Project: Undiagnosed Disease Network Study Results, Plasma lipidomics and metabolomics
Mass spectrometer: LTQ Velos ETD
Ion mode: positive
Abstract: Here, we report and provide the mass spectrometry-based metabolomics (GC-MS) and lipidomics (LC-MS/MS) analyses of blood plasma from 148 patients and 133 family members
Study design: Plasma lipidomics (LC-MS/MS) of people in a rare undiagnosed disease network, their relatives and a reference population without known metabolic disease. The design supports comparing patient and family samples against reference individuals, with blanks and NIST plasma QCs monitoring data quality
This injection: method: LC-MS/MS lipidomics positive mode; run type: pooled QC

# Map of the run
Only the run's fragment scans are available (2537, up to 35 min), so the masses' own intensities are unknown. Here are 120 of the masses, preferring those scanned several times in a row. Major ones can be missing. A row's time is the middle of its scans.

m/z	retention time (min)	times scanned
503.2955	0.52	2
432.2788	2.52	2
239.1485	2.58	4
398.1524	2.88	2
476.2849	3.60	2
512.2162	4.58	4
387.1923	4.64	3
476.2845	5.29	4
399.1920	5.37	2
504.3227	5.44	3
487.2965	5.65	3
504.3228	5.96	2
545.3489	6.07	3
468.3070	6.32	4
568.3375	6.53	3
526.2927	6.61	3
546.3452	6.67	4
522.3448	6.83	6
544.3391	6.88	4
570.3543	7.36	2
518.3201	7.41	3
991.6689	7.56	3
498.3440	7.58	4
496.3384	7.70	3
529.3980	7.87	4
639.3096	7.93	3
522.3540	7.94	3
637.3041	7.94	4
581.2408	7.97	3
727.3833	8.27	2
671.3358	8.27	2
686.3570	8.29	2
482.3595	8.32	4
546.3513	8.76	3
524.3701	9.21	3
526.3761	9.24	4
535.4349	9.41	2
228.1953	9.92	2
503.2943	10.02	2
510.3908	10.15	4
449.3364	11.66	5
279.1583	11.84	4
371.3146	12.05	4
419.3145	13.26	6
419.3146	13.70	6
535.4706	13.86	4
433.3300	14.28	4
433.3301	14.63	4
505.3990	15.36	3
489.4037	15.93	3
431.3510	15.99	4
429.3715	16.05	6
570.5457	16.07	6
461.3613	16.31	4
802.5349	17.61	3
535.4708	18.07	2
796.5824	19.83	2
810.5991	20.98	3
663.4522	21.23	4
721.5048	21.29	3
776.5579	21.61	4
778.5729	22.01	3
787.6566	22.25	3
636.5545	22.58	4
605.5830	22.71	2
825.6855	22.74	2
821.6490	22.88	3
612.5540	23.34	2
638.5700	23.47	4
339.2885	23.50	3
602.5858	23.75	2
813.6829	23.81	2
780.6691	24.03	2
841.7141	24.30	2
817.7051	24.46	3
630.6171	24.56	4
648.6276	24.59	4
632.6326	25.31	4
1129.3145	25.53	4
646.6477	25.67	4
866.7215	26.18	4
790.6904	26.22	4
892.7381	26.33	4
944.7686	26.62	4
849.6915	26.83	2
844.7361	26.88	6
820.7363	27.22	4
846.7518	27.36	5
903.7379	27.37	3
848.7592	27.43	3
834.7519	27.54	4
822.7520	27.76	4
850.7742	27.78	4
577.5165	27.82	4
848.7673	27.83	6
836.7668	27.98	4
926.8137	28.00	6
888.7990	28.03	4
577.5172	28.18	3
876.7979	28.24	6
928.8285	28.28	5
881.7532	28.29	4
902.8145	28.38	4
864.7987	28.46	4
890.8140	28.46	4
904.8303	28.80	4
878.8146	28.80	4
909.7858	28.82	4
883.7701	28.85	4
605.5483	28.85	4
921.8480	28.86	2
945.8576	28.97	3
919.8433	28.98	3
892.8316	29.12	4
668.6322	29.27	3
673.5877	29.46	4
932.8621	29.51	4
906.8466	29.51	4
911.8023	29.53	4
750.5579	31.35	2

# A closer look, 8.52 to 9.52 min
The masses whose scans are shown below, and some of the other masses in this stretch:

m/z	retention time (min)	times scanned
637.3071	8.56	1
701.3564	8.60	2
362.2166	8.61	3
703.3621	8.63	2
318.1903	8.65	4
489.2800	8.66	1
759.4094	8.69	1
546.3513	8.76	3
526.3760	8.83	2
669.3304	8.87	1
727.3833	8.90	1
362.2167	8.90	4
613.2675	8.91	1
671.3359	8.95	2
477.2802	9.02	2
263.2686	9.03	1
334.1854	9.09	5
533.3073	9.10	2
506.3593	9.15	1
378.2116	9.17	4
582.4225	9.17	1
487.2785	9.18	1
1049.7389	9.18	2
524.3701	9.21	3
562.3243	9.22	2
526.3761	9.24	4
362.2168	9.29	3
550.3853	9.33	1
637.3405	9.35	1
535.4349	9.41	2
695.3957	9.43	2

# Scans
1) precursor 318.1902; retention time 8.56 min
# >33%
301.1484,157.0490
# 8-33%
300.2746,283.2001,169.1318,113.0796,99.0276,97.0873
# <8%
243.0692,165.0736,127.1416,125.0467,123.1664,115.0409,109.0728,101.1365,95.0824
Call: Ion formula C15H28NO6+; adduct and structure open. A better scan would help confirm this. Some main peaks are unassigned, so the spectrum may be mixed.

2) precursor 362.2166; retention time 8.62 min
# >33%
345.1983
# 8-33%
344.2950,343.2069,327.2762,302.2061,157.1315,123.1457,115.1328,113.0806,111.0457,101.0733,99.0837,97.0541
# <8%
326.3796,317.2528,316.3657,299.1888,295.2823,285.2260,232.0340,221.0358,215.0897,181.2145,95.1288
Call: Ion formula C17H32NO7+; adduct and structure open. A better scan would help confirm this. Some main peaks are unassigned, so the spectrum may be mixed.

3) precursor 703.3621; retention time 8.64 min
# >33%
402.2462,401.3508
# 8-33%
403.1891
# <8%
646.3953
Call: Ion formula probably C35H59O10P2+. The selected precursor is its M+2 isotope peak.

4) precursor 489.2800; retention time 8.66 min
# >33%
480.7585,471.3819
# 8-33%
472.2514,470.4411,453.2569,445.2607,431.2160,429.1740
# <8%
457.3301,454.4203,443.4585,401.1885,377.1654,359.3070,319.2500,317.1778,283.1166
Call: Ion formula probably C26H42NaO7+. A better scan would help confirm this.

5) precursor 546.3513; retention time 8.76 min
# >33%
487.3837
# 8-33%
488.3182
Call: Ion formula C26H54NNaO7P+; adduct and structure open. A better scan would help confirm this.

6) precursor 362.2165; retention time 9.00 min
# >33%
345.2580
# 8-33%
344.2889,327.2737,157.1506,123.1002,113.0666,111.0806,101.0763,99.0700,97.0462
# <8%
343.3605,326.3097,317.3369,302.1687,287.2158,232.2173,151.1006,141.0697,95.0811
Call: Ion formula C17H32NO7+; adduct and structure open. A better scan would help confirm this. Some main peaks are unassigned, so the spectrum may be mixed.

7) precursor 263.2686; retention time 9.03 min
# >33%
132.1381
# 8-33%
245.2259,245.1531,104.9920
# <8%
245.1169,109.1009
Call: Ion formula probably C14H35N2O2+. Confidence 0.74.
Assigned peaks: m/z 109.1009 C8H13+ | m/z 132.1381 C7H18NO+

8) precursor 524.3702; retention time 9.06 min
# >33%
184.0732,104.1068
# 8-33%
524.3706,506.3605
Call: Level 3: LPC 18:0 | C26H54NO7P | [M+H]+.
Assigned peaks: m/z 104.1068 C5H14NO+ | m/z 184.0732 C5H15NO4P+ | m/z 506.3605 C26H53NO6P+ loss of H2O | m/z 524.3706 C26H55NO7P+ (precursor)

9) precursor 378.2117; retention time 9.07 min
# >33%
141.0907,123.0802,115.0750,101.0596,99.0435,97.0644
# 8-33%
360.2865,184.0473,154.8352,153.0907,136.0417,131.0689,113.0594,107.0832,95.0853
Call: Ion formula probably C17H32NO8+. The call may need more than this one scan. Confidence 0.68.
Assigned peaks: m/z 95.0853 C7H11+ | m/z 97.0644 C6H9O+ | m/z 99.0435 C5H7O2+ | m/z 101.0596 C5H9O2+ | m/z 113.0594 C6H9O2+ | m/z 115.0750 C6H11O2+ | m/z 123.0802 C8H11O+ | m/z 141.0907 C8H13O2+ | m/z 153.0907 C9H13O2+

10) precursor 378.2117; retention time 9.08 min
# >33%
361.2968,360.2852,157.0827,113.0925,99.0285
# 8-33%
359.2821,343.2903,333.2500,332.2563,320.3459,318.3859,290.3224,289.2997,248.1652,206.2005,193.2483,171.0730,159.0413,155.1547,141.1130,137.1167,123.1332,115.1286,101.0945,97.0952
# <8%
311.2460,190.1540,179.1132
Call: By mass alone: 155.1547 C9H19N2+, 141.1130 C6H13N4+.

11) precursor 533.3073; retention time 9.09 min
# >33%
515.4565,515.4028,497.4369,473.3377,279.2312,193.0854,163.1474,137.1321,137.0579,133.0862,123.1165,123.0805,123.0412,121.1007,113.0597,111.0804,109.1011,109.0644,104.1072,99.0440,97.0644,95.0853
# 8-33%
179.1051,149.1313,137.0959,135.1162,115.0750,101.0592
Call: Ion formula probably C30H45O8+. A better scan would help confirm this. Confidence 0.70.
Assigned peaks: m/z 95.0853 C7H11+ | m/z 97.0644 C6H9O+ | m/z 99.0440 C5H7O2+ | m/z 101.0592 C5H9O2+ | m/z 109.0644 C7H9O+ | m/z 109.1011 C8H13+ | m/z 111.0804 C7H11O+ | m/z 113.0597 C6H9O2+ | m/z 115.0750 C6H11O2+ | m/z 121.1007 C9H13+ | m/z 123.0805 C8H11O+ | m/z 123.1165 C9H15+ | m/z 135.1162 C10H15+ | m/z 137.0959 C9H13O+ | m/z 137.1321 C10H17+ | m/z 149.1313 C11H17+ | m/z 163.1474 C12H19+ | m/z 193.0854 C11H13O3+ | m/z 279.2312 C18H31O2+

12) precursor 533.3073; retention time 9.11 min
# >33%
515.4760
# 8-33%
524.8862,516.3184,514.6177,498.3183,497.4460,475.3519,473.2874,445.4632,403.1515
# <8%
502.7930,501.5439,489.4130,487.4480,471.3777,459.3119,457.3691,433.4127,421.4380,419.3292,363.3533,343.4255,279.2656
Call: Ion formula probably C30H45O8+. A better scan would help confirm this. Some main peaks are unassigned, so the spectrum may be mixed.

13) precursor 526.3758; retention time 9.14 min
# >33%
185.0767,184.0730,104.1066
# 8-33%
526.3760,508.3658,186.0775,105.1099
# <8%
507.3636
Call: Ion formula probably C26H55NO7P+. The selected precursor is its M+2 isotope peak. Confidence 0.75.

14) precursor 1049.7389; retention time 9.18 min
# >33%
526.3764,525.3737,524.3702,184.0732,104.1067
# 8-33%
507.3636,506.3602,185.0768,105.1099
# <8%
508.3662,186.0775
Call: Ion formula probably C52H109N2O14P2+. The selected precursor is its M+2 isotope peak. Confidence 0.70.

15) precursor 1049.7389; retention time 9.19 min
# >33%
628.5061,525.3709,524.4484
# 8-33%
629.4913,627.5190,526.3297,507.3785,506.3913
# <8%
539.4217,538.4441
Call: Ion formula probably C52H109N2O14P2+. The selected precursor is its M+2 isotope peak.

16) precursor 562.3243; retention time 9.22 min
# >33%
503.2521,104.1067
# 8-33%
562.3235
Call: Appears at about the same time as scan 8, and the two masses fit one molecule, C26H54NO7P, as [M+H]+ there and [M+K]+ here. A weak lead: LPC 18:0, C26H54NO7P, [M+K]+. Confidence 0.69.
Assigned peaks: m/z 104.1067 C5H14NO+ | m/z 503.2521 C23H45KO7P+ loss of C3H9N | m/z 562.3235 C26H54KNO7P+ (precursor)

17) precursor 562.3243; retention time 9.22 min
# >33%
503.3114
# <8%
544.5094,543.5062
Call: Appears at about the same time as scan 8, and together they fit one molecule, C26H54NO7P, as [M+H]+ there and [M+K]+ here. A weak lead: LPC 18:0, C26H54NO7P, [M+K]+. A better scan would help confirm this. Confidence 0.52.

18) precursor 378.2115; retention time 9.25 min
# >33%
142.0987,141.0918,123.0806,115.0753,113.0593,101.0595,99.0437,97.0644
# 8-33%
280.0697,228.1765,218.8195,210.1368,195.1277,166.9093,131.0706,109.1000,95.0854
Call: Ion formula probably C17H32NO8+. The call may need more than this one scan. Confidence 0.61.
Assigned peaks: m/z 95.0854 C7H11+ | m/z 97.0644 C6H9O+ | m/z 99.0437 C5H7O2+ | m/z 101.0595 C5H9O2+ | m/z 113.0593 C6H9O2+ | m/z 115.0753 C6H11O2+ | m/z 123.0806 C8H11O+ | m/z 131.0706 C6H11O3+ | m/z 141.0918 C8H13O2+

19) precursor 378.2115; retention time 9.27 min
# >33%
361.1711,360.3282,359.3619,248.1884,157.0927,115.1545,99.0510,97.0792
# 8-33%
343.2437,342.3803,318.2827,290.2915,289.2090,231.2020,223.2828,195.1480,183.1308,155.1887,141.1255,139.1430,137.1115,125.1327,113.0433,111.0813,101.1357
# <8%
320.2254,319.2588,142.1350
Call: By mass alone: 125.1327 C9H17+.

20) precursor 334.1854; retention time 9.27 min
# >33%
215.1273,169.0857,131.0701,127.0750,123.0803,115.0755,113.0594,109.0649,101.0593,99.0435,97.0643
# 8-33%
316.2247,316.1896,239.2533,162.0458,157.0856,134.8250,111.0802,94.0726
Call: Ion formula probably C15H28NO7+. The call may need more than this one scan. Confidence 0.81.
Assigned peaks: m/z 97.0643 C6H9O+ | m/z 99.0435 C5H7O2+ | m/z 101.0593 C5H9O2+ | m/z 109.0649 C7H9O+ | m/z 111.0802 C7H11O+ | m/z 113.0594 C6H9O2+ | m/z 115.0755 C6H11O2+ | m/z 123.0803 C8H11O+ | m/z 127.0750 C7H11O2+ | m/z 131.0701 C6H11O3+ | m/z 157.0856 C8H13O3+ | m/z 169.0857 C9H13O3+ | m/z 215.1273 C11H19O4+

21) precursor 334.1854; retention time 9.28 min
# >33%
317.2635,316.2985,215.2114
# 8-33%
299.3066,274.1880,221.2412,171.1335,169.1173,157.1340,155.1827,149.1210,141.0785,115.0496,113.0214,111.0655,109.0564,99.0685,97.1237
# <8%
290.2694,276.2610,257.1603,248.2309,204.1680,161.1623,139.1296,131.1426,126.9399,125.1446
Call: By mass alone: 157.1340 C8H17N2O+, 131.1426 C8H19O+, 115.0496 C4H7N2O2+.

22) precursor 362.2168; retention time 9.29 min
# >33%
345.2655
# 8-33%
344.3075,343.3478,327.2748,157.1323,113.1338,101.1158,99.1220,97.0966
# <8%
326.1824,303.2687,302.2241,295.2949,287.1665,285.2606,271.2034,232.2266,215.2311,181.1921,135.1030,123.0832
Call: Ion formula C17H32NO7+; adduct and structure open. A better scan would help confirm this.

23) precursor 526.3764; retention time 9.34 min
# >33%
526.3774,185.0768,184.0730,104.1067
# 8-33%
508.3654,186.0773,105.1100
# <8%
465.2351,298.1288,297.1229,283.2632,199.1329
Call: Ion formula C26H55NO7P+; adduct and structure open. The selected precursor is its M+2 isotope peak. Confidence 0.95.

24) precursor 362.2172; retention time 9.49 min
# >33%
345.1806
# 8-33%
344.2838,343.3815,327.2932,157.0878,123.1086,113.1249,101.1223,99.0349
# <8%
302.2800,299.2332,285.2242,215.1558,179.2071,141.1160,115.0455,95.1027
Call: Ion formula probably C17H32NO7+. A better scan would help confirm this.

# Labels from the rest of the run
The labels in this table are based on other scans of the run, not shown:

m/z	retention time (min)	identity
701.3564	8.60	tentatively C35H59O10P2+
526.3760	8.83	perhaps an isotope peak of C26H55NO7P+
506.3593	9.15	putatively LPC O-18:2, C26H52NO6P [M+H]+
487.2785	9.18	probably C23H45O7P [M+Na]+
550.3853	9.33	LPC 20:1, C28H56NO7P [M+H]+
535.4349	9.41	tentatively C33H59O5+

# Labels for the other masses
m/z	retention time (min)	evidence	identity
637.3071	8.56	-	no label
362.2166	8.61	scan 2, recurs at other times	probably C17H32NO7+ (the spectrum may be mixed) (perhaps background, or a peak's tail)
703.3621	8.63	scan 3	perhaps an isotope peak of C35H59O10P2+
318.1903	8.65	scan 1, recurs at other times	probably C15H28NO6+ (the spectrum may be mixed) (perhaps background, or a peak's tail)
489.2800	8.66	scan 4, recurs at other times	tentatively C26H42NaO7+ (perhaps background, or a peak's tail)
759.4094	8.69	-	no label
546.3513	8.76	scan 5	probably C26H54NNaO7P+
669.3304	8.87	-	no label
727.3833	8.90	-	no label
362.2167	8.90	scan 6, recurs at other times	probably C17H32NO7+ (the spectrum may be mixed) (perhaps background, or a peak's tail)
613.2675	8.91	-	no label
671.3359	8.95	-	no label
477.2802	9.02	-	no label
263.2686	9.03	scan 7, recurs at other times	tentatively C14H35N2O2+ (perhaps background, or a peak's tail)
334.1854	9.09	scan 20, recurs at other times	tentatively C15H28NO7+ (perhaps background, or a peak's tail)
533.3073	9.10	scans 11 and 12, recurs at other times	tentatively C30H45O8+ (perhaps background, or a peak's tail)
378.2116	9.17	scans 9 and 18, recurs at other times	tentatively C17H32NO8+ (perhaps background, or a peak's tail)
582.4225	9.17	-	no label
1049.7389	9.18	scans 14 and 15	perhaps an isotope peak of C52H109N2O14P2+
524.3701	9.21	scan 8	LPC 18:0, C26H54NO7P [M+H]+
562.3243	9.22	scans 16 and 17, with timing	probably [M+K]+ of the molecule that gives 524.3701 (LPC 18:0)
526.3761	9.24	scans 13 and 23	perhaps an isotope peak of C26H55NO7P+
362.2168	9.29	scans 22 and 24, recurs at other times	probably C17H32NO7+ (perhaps background, or a peak's tail)
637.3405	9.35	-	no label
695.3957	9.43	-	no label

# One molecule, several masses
- At 9.21 min, 2 masses probably come from one molecule, LPC 18:0 (C26H54NO7P): 524.3701 [M+H]+ and 562.3243 [M+K]+.